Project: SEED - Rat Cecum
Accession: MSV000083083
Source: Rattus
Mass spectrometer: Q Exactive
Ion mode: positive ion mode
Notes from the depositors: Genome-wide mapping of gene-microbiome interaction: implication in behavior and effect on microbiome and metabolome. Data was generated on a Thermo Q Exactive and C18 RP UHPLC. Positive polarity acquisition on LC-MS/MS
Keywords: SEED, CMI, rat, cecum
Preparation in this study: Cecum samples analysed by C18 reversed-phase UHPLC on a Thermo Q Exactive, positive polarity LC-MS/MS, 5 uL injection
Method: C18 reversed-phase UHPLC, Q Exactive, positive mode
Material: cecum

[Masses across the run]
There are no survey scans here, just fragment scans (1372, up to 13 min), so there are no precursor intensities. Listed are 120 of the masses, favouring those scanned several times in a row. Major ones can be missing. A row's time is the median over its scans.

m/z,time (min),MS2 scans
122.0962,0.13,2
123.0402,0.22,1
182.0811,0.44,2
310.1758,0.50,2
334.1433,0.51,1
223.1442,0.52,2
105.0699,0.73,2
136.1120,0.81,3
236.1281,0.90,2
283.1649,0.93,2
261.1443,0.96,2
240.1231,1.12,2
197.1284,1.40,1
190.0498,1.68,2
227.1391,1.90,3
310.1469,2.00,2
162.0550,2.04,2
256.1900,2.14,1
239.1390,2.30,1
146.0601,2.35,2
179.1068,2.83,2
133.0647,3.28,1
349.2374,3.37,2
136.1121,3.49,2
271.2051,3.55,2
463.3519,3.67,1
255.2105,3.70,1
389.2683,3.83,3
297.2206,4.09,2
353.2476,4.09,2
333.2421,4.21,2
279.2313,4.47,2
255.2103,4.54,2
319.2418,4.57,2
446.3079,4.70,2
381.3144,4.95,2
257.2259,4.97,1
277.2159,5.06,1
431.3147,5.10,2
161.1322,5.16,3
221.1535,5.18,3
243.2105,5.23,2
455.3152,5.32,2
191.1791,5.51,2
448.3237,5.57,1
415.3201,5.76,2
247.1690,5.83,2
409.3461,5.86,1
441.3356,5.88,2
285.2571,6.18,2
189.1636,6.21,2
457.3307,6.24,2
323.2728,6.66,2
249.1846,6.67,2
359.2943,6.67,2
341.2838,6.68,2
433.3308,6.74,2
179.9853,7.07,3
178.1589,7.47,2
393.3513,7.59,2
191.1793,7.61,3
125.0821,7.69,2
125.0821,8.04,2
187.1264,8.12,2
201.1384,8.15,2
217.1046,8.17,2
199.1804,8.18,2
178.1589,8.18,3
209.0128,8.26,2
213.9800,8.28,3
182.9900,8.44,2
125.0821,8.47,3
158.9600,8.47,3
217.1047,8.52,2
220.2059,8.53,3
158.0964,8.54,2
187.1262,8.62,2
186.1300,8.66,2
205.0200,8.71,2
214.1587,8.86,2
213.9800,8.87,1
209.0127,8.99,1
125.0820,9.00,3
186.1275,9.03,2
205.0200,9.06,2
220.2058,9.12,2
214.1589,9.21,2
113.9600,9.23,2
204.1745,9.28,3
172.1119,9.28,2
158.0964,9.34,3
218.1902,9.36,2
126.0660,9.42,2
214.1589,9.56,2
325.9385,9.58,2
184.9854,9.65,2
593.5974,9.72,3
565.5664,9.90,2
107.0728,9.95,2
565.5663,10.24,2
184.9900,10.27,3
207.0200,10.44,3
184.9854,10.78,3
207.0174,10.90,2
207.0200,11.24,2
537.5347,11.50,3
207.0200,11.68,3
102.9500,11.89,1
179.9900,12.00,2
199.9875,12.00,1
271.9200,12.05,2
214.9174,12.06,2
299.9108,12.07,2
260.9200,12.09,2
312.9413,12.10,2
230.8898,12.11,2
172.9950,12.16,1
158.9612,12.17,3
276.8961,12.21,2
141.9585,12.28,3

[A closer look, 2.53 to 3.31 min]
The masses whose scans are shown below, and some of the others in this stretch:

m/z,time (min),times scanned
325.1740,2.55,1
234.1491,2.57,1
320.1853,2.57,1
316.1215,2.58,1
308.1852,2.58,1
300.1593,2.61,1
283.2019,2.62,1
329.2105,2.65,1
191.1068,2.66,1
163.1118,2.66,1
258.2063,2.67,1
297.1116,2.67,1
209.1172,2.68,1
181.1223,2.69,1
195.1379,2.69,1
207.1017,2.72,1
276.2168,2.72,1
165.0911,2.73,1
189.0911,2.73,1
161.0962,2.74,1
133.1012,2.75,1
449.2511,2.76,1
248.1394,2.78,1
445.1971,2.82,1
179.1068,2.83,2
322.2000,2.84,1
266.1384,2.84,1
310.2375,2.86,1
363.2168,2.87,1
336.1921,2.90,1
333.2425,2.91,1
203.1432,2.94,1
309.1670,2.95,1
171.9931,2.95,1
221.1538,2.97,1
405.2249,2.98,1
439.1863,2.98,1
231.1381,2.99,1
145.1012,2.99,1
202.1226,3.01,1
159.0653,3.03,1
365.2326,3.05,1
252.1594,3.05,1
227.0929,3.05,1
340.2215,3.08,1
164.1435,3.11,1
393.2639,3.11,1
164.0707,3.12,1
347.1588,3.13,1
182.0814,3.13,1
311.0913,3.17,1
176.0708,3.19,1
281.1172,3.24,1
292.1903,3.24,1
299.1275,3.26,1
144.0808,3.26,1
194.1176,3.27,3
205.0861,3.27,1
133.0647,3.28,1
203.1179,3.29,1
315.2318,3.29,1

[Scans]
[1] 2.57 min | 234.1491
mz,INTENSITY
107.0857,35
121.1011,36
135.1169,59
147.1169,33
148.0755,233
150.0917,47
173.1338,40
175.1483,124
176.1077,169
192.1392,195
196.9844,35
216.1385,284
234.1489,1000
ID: Composition C14H20NO2+; not identified further. (p = 0.99).
Peak assignments: 107.0857 C8H11+ | 121.1011 C9H13+ | 135.1169 C10H15+ (loss of C4H5NO2) | 147.1169 C11H15+ (loss of C3H5NO2) | 148.0755 C9H10NO+ (loss of C5H10O) | 150.0917 C9H12NO+ (loss of C5H8O) | 175.1483 C13H19+ (loss of CHNO2) | 176.1077 C11H14NO+ (loss of C3H6O) | 216.1385 C14H18NO+ (loss of H2O) | 234.1489 C14H20NO2+ precursor

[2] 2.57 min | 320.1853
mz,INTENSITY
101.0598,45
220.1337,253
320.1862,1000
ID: Ion C18H26NO4+, likely [M+H]+ of C18H25NO4; structure open. (p = 0.90).
Peak assignments: 101.0598 C5H9O2+ | 220.1337 C13H18NO2+ | 320.1862 C18H26NO4+ precursor

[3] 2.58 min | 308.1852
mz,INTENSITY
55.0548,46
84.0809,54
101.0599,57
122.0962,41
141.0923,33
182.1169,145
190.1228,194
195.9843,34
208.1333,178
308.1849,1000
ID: Composition C17H26NO4+; not identified further. (p = 0.98).
Peak assignments: 55.0548 C4H7+ | 84.0809 C5H10N+ | 101.0599 C5H9O2+ | 122.0962 C8H12N+ | 182.1169 C10H16NO2+ | 190.1228 C12H16NO+ | 208.1333 C12H18NO2+ | 308.1849 C17H26NO4+ precursor

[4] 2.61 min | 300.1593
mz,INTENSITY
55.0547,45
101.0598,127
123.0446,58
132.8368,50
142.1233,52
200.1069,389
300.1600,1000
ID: Composition C18H22NO3+; not identified further. (p = 0.99).
Peak assignments: 55.0547 C4H7+ | 101.0598 C5H9O2+ | 123.0446 C7H7O2+ | 142.1233 C8H16NO+ | 200.1069 C13H14NO+ | 300.1600 C18H22NO3+ precursor

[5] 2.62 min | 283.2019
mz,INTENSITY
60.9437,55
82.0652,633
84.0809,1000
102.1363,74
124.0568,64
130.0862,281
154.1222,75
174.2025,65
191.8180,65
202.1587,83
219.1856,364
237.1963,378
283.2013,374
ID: Composition C15H27N2O3+; not identified further. (p = 0.96). Class: Carboxylic acids and derivatives.
Peak assignments: 82.0652 C5H8N+ | 84.0809 C5H10N+ | 130.0862 C6H12NO2+ | 154.1222 C9H16NO+ | 202.1587 C14H20N+ | 219.1856 C14H23N2+ (loss of CH2O2 + H2O) | 237.1963 C14H25N2O+ (loss of CH2O2) | 283.2013 C15H27N2O3+ precursor

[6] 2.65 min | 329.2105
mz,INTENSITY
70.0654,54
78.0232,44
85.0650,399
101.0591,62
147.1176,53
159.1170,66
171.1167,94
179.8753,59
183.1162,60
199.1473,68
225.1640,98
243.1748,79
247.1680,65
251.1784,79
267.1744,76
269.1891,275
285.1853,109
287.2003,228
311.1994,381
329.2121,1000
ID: The ion is best explained as C21H29O3+.
Peak assignments: 85.0650 C5H9O+ | 101.0591 C5H9O2+ | 147.1176 C11H15+ | 159.1170 C12H15+ | 171.1167 C13H15+ | 183.1162 C14H15+ | 199.1473 C15H19+ | 225.1640 C17H21+ | 243.1748 C17H23O+ (loss of C4H6O2) | 251.1784 C19H23+ (loss of C2H6O3) | 267.1744 C19H23O+ (loss of C2H6O2) | 269.1891 C19H25O+ (loss of C2H4O2) | 285.1853 C19H25O2+ (loss of C2H4O) | 287.2003 C19H27O2+ (loss of C2H2O) | 311.1994 C21H27O2+ (loss of H2O) | 329.2121 C21H29O3+ precursor

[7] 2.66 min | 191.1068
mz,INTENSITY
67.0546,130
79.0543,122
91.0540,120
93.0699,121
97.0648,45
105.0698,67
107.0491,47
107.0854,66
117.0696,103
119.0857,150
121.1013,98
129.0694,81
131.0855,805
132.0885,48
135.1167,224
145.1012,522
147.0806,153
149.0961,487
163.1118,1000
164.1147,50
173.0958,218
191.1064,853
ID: Composition C12H15O2+; not identified further. (p = 1.00).
Peak assignments: 67.0546 C5H7+ | 79.0543 C6H7+ | 91.0540 C7H7+ | 93.0699 C7H9+ (loss of C5H6O2) | 97.0648 C6H9O+ (loss of C6H6O) | 105.0698 C8H9+ (loss of C4H6O2) | 107.0491 C7H7O+ (loss of C5H8O) | 107.0854 C8H11+ (loss of C4H4O2) | 117.0696 C9H9+ (loss of C3H6O2) | 119.0857 C9H11+ (loss of C3H4O2) | 121.1013 C9H13+ (loss of C3H2O2) | 129.0694 C10H9+ (loss of C2H6O2) | 131.0855 C10H11+ (loss of C2H4O2) | 135.1167 C10H15+ (loss of C2O2) | 145.1012 C11H13+ (loss of CH2O2) | 147.0806 C10H11O+ (loss of C2H4O) | 149.0961 C10H13O+ (loss of C2H2O) | 163.1118 C11H15O+ (loss of CO) | 173.0958 C12H13O+ (loss of H2O) | 191.1064 C12H15O2+ precursor

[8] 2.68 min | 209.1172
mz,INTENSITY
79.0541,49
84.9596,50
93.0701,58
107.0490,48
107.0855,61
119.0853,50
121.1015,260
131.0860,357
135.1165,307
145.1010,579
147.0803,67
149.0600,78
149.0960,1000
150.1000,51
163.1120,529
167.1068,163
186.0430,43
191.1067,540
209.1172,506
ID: [M+H-H2O]+ of C12H18O4; a weak lead is 12-hydroxyjasmonic acid, O=C(O)CC1CCC(=O)C1CC=CCCO or something close to it. (p = 0.62).
Possible structures for C12H18O4 [M+H-H2O]+ (probability): 12-hydroxyjasmonic acid, O=C(O)CC1CCC(=O)C1CC=CCCO: 0.22 | 4'-hydroxyjasmonic acid, CC(O)C=CCC1C(=O)CCC1CC(=O)O: 0.06 | not listed: 0.72
Peak assignments: 79.0541 C6H7+ | 93.0701 C7H9+ | 107.0490 C7H7O+ | 107.0855 C8H11+ | 119.0853 C9H11+ (loss of C3H6O3) | 121.1015 C9H13+ (loss of C3H4O3) | 131.0860 C10H11+ (loss of C2H6O3) | 135.1165 C10H15+ (loss of C2H2O3) | 145.1010 C11H13+ (loss of CH2O2 + H2O) | 147.0803 C10H11O+ (loss of C2H6O2) | 149.0600 C9H9O2+ (loss of C3H8O) | 149.0960 C10H13O+ (loss of C2H4O2) | 163.1120 C11H15O+ (loss of CH2O2) | 167.1068 C10H15O2+ (loss of C2H2O) | 191.1067 C12H15O2+ (loss of H2O) | 209.1172 C12H17O3+ precursor

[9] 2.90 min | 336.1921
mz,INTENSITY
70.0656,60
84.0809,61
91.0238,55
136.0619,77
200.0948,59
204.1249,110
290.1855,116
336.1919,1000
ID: Ion C17H26N3O4+, likely [M+H]+ of C17H25N3O4; structure open. A better scan would help confirm this. (p = 0.76).
Possible structures for C17H25N3O4 [M+H]+ (probability): Ile-Gly-Phe, CCC(C)C(N)C(=O)NCC(=O)NC(Cc1ccccc1)C(=O)O: 0.42 | Leu-Gly-Phe, CC(C)CC(N)C(=O)NCC(=O)NC(Cc1ccccc1)C(=O)O: 0.11 | not listed: 0.47
Peak assignments: 70.0656 C4H8N+ | 84.0809 C5H10N+ | 200.0948 C12H12N2O+• | 204.1249 C12H16N2O+• | 290.1855 C16H24N3O2+ (loss of CH2O2) | 336.1919 C17H26N3O4+ precursor

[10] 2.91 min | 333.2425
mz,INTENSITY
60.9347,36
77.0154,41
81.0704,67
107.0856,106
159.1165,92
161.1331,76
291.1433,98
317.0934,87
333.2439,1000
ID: Ion C21H33O3+, likely [M+H]+ of C21H32O3; structure open. (p = 0.70).
Possible structures for C21H32O3 [M+H]+ (probability): 5beta-dihydrodeoxycorticosterone, CC12CCC(=O)CC1CCC1C2CCC2(C)C(C(=O)CO)CCC12: 0.41 | oxymetholone, CC12CC(=CO)C(=O)CC1CCC1C2CCC2(C)C1CCC2(C)O: 0.13 | Alfaxalone, CC(=O)C1CCC2C3CCC4CC(O)CCC4(C)C3C(=O)CC12C: 0.08 | not listed: 0.38
Peak assignments: 81.0704 C6H9+ | 107.0856 C8H11+ | 159.1165 C12H15+ | 161.1331 C12H17+ | 333.2439 C21H33O3+ precursor

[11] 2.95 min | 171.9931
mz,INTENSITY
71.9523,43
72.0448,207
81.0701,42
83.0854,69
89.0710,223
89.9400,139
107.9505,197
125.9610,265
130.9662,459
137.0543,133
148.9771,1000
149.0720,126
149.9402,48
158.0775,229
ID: Reads as inorganic or metal-containing ion. (p = 0.80)

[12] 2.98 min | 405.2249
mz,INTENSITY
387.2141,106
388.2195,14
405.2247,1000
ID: Ion C21H34NaO6+, likely [M+Na]+ of C21H34O6; structure open. A better scan would help confirm this. (p = 0.91).
Possible structures for C21H34O6 [M+Na]+ (probability): Sarcostin, CC(O)C1(O)CCC2(O)C3(O)CC=C4CC(O)CCC4(C)C3CC(O)C12C: 0.14 | CC(O)C1(O)CCC2(O)C3CC=C4CC(O)CCC4(C)C3C(O)C2(O)C1C: 0.03 | not listed: 0.83
Peak assignments: 387.2141 C21H32NaO5+ (loss of H2O) | 405.2247 C21H34NaO6+ precursor

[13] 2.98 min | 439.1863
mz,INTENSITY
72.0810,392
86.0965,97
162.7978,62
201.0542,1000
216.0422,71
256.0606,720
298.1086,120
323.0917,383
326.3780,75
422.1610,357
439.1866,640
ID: Ion C24H27N2O6+, likely [M+H]+ of C24H26N2O6; structure open. (p = 0.84).
Peak assignments: 72.0810 C4H10N+ | 86.0965 C5H12N+ | 201.0542 C12H9O3+ | 256.0606 C14H10NO4+ | 323.0917 C19H15O5+ | 422.1610 C24H24NO6+ (loss of NH3) | 439.1866 C24H27N2O6+ precursor

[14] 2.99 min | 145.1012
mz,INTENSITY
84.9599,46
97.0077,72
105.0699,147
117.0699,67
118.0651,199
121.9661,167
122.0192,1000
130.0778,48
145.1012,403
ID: Tentative composition C11H13+. May be an in-source fragment. Some main peaks are unassigned, so the spectrum may be mixed.

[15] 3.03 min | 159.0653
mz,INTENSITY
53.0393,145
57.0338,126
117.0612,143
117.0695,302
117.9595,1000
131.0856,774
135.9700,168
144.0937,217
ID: Tentative composition C7H11O4+. A better scan would help confirm this.

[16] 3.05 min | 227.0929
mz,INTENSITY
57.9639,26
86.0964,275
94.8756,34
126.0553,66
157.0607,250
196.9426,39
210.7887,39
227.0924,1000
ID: Fragments with one fitting formula: 86.0964 C5H12N+. Commonly read as 86.0964 (leucine or isoleucine immonium), though other structures fit.

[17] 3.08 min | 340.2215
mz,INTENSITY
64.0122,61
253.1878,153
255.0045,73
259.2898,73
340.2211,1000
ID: Tentative composition C17H30N3O4+. A better scan would help confirm this.

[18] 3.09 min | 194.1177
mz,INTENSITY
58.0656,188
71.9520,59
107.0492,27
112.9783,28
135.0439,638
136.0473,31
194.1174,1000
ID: Tentatively (4-carboxyphenyl)methyl-trimethylazanium, C[N+](C)(C)Cc1ccc(C(=O)O)cc1 (C11H16NO2, [M]+). (p = 0.57).
Possible structures for C11H16NO2 [M]+ (probability): (4-carboxyphenyl)methyl-trimethylazanium, C[N+](C)(C)Cc1ccc(C(=O)O)cc1: 0.57 | (3-carboxyphenyl)methyl-trimethylazanium, C[N+](C)(C)Cc1cccc(C(=O)O)c1: 0.06 | not listed: 0.37
Peak assignments: 58.0656 C3H8N+ | 107.0492 C7H7O+ (loss of C4H9NO) | 135.0439 C8H7O2+ (loss of C3H9N) | 194.1174 C11H16NO2+ precursor

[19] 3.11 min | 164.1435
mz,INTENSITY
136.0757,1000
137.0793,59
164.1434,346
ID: Composition C11H18N+; not identified further. Some main peaks are unassigned, so the spectrum may be mixed.

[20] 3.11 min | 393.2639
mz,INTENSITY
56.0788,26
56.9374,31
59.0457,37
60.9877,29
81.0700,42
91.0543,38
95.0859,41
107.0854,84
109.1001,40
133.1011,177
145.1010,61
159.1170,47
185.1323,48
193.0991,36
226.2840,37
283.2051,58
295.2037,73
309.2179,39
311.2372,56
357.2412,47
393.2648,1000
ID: Tentative composition C23H37O5+. (p = 0.62).
Possible structures for C23H36O5 [M+H]+ (probability): COC(=O)C1CCC2(O)C3CCC4CC(OC(C)=O)CCC4(C)C3CCC12C: 0.07 | CC1C(=O)C23C4CC5C(C)(C)CCC(O)C5(C)C2C(O)CC1C3OC(C)(C)O4: 0.06 | CC1CCC2C(CCC3CC(O)CCC32C)C(O)CC(O)C1C1=CC(=O)OC1: 0.04 | not listed: 0.83
Peak assignments: 81.0700 C6H9+ | 91.0543 C7H7+ | 95.0859 C7H11+ | 107.0854 C8H11+ | 133.1011 C10H13+ | 145.1010 C11H13+ | 159.1170 C12H15+ | 185.1323 C14H17+ | 283.2051 C20H27O+ | 311.2372 C22H31O+ | 357.2412 C23H33O3+ (loss of 2 H2O) | 393.2648 C23H37O5+ precursor

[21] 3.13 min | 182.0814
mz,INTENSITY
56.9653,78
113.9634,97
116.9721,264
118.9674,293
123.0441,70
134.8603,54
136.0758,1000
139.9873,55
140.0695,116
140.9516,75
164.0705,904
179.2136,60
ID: Ion C9H12NO3+, likely [M+H]+ of C9H11NO3; structure open. (p = 0.88).
Possible structures for C9H11NO3 [M+H]+ (probability): Tyrosine, NC(Cc1ccc(O)cc1)C(=O)O: 0.13 | not listed: 0.87
Peak assignments: 123.0441 C7H7O2+ (loss of C2H5NO) | 136.0758 C8H10NO+ (loss of CH2O2) | 140.0695 C7H10NO2+ (loss of C2H2O) | 164.0705 C9H10NO2+ (loss of H2O)

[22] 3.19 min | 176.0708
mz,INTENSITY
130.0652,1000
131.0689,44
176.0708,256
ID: Tentatively Indole-3-acetic acid, O=C(O)Cc1c[nH]c2ccccc12 (C10H9NO2, [M+H]+). (p = 0.61). Class: Indoles and derivatives.
Possible structures for C10H9NO2 [M+H]+ (probability): Indole-3-acetic acid, O=C(O)Cc1c[nH]c2ccccc12: 0.61 | 1H-indol-3-ylmethyl formate, O=COCc1c[nH]c2ccccc12: 0.04 | not listed: 0.35
Peak assignments: 130.0652 C9H8N+ (loss of CH2O2) | 176.0708 C10H10NO2+ precursor

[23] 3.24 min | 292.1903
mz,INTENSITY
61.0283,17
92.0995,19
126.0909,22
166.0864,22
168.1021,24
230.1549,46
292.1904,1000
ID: Ion C17H26NO3+, likely [M+H]+ of C17H25NO3; structure open. (p = 0.71).
Peak assignments: 61.0283 C2H5O2+ | 126.0909 C7H12NO+ | 166.0864 C9H12NO2+ | 168.1021 C9H14NO2+ | 292.1904 C17H26NO3+ precursor

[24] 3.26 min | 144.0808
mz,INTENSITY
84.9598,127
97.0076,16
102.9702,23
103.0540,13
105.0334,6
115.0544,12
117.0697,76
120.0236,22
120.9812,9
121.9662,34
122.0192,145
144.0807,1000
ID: Composition C10H10N+; not identified further. May be an in-source fragment.

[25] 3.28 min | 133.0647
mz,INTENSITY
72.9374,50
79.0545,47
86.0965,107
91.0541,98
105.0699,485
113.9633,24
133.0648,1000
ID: Precursor loses CO to 105.0699, C2H2O to 91.0541. Fragments with one fitting formula: 105.0699 C8H9+, 91.0541 C7H7+, 86.0965 C5H12N+, 79.0545 C6H7+. Commonly read as 91.0541 (benzyl or tropylium), 86.0965 (leucine or isoleucine immonium), though other structures fit.

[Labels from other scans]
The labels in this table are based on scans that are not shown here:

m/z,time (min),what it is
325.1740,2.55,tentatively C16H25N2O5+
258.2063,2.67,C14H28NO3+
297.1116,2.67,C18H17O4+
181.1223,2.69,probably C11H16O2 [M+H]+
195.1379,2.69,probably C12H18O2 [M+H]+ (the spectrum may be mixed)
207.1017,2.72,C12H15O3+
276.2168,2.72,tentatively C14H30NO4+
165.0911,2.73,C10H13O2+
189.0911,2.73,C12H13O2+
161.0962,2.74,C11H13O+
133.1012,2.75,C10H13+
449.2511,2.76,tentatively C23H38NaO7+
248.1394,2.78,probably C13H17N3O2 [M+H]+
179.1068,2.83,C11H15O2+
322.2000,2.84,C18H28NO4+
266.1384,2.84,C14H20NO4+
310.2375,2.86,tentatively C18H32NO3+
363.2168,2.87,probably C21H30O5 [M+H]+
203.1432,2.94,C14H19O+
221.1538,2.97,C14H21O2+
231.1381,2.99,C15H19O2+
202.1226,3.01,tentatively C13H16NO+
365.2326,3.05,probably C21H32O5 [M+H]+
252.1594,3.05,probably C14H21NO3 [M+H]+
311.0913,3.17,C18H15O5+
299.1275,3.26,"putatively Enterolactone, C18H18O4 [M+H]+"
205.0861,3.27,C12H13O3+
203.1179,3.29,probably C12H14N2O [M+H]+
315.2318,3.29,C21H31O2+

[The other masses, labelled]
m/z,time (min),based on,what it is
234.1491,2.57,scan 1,C14H20NO2+
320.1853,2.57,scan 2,probably C18H25NO4 [M+H]+
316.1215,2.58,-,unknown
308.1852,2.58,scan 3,C17H26NO4+
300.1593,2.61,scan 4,C18H22NO3+
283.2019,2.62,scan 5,C15H27N2O3+
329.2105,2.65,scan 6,C21H29O3+
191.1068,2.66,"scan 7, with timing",probably [M+H-2H2O]+ of the molecule that gives 209.1172 (tentatively 12-hydroxyjasmonic acid or an isomer)
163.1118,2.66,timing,probably [M+H-H2O]+ of the molecule that gives 181.1223 (C11H16O2)
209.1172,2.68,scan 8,"tentatively 12-hydroxyjasmonic acid or an isomer, C12H18O4 [M+H-H2O]+"
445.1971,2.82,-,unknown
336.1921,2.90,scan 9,probably C17H25N3O4 [M+H]+
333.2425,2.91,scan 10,probably C21H32O3 [M+H]+
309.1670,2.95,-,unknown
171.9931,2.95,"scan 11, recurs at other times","probably an inorganic or metal-containing ion (perhaps background, or a peak's tail)"
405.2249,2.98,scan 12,probably C21H34O6 [M+Na]+
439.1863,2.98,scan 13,probably C24H26N2O6 [M+H]+
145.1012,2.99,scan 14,tentatively C11H13+ (the spectrum may be mixed)
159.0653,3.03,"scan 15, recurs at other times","tentatively C7H11O4+ (perhaps background, or a peak's tail)"
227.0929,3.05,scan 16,unknown
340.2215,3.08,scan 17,tentatively C17H30N3O4+
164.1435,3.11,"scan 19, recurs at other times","probably C11H18N+ (the spectrum may be mixed) (perhaps background, or a peak's tail)"
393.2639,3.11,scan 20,tentatively C23H37O5+
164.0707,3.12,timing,probably [M+H-H2O]+ of the molecule that gives 182.0814 (C9H11NO3)
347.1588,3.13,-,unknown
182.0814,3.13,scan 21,probably C9H11NO3 [M+H]+
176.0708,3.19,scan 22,"tentatively Indole-3-acetic acid, C10H9NO2 [M+H]+"
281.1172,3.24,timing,probably [M+H-H2O]+ of the molecule that gives 299.1275 (putatively Enterolactone)
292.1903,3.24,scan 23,probably C17H25NO3 [M+H]+
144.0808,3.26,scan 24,probably C10H10N+
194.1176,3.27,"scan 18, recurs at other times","tentatively (4-carboxyphenyl)methyl-trimethylazanium, C11H16NO2 [M]+, usually a lab contaminant (perhaps background, or a peak's tail)"
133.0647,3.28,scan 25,unknown

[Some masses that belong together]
- At 2.68 min, 2 masses probably come from one molecule, tentatively 12-hydroxyjasmonic acid or an isomer (C12H18O4): 209.1172 [M+H-H2O]+ and 191.1068 [M+H-2H2O]+.
- At 2.69 min, 2 masses probably come from one molecule, C11H16O2: 181.1223 [M+H]+ and 163.1118 [M+H-H2O]+.
- At 3.13 min, 2 masses probably come from one molecule, C9H11NO3: 182.0814 [M+H]+ and 164.0707 [M+H-H2O]+.
- At 3.26 min, 2 masses probably come from one molecule, putatively Enterolactone (C18H18O4): 299.1275 [M+H]+ and 281.1172 [M+H-H2O]+.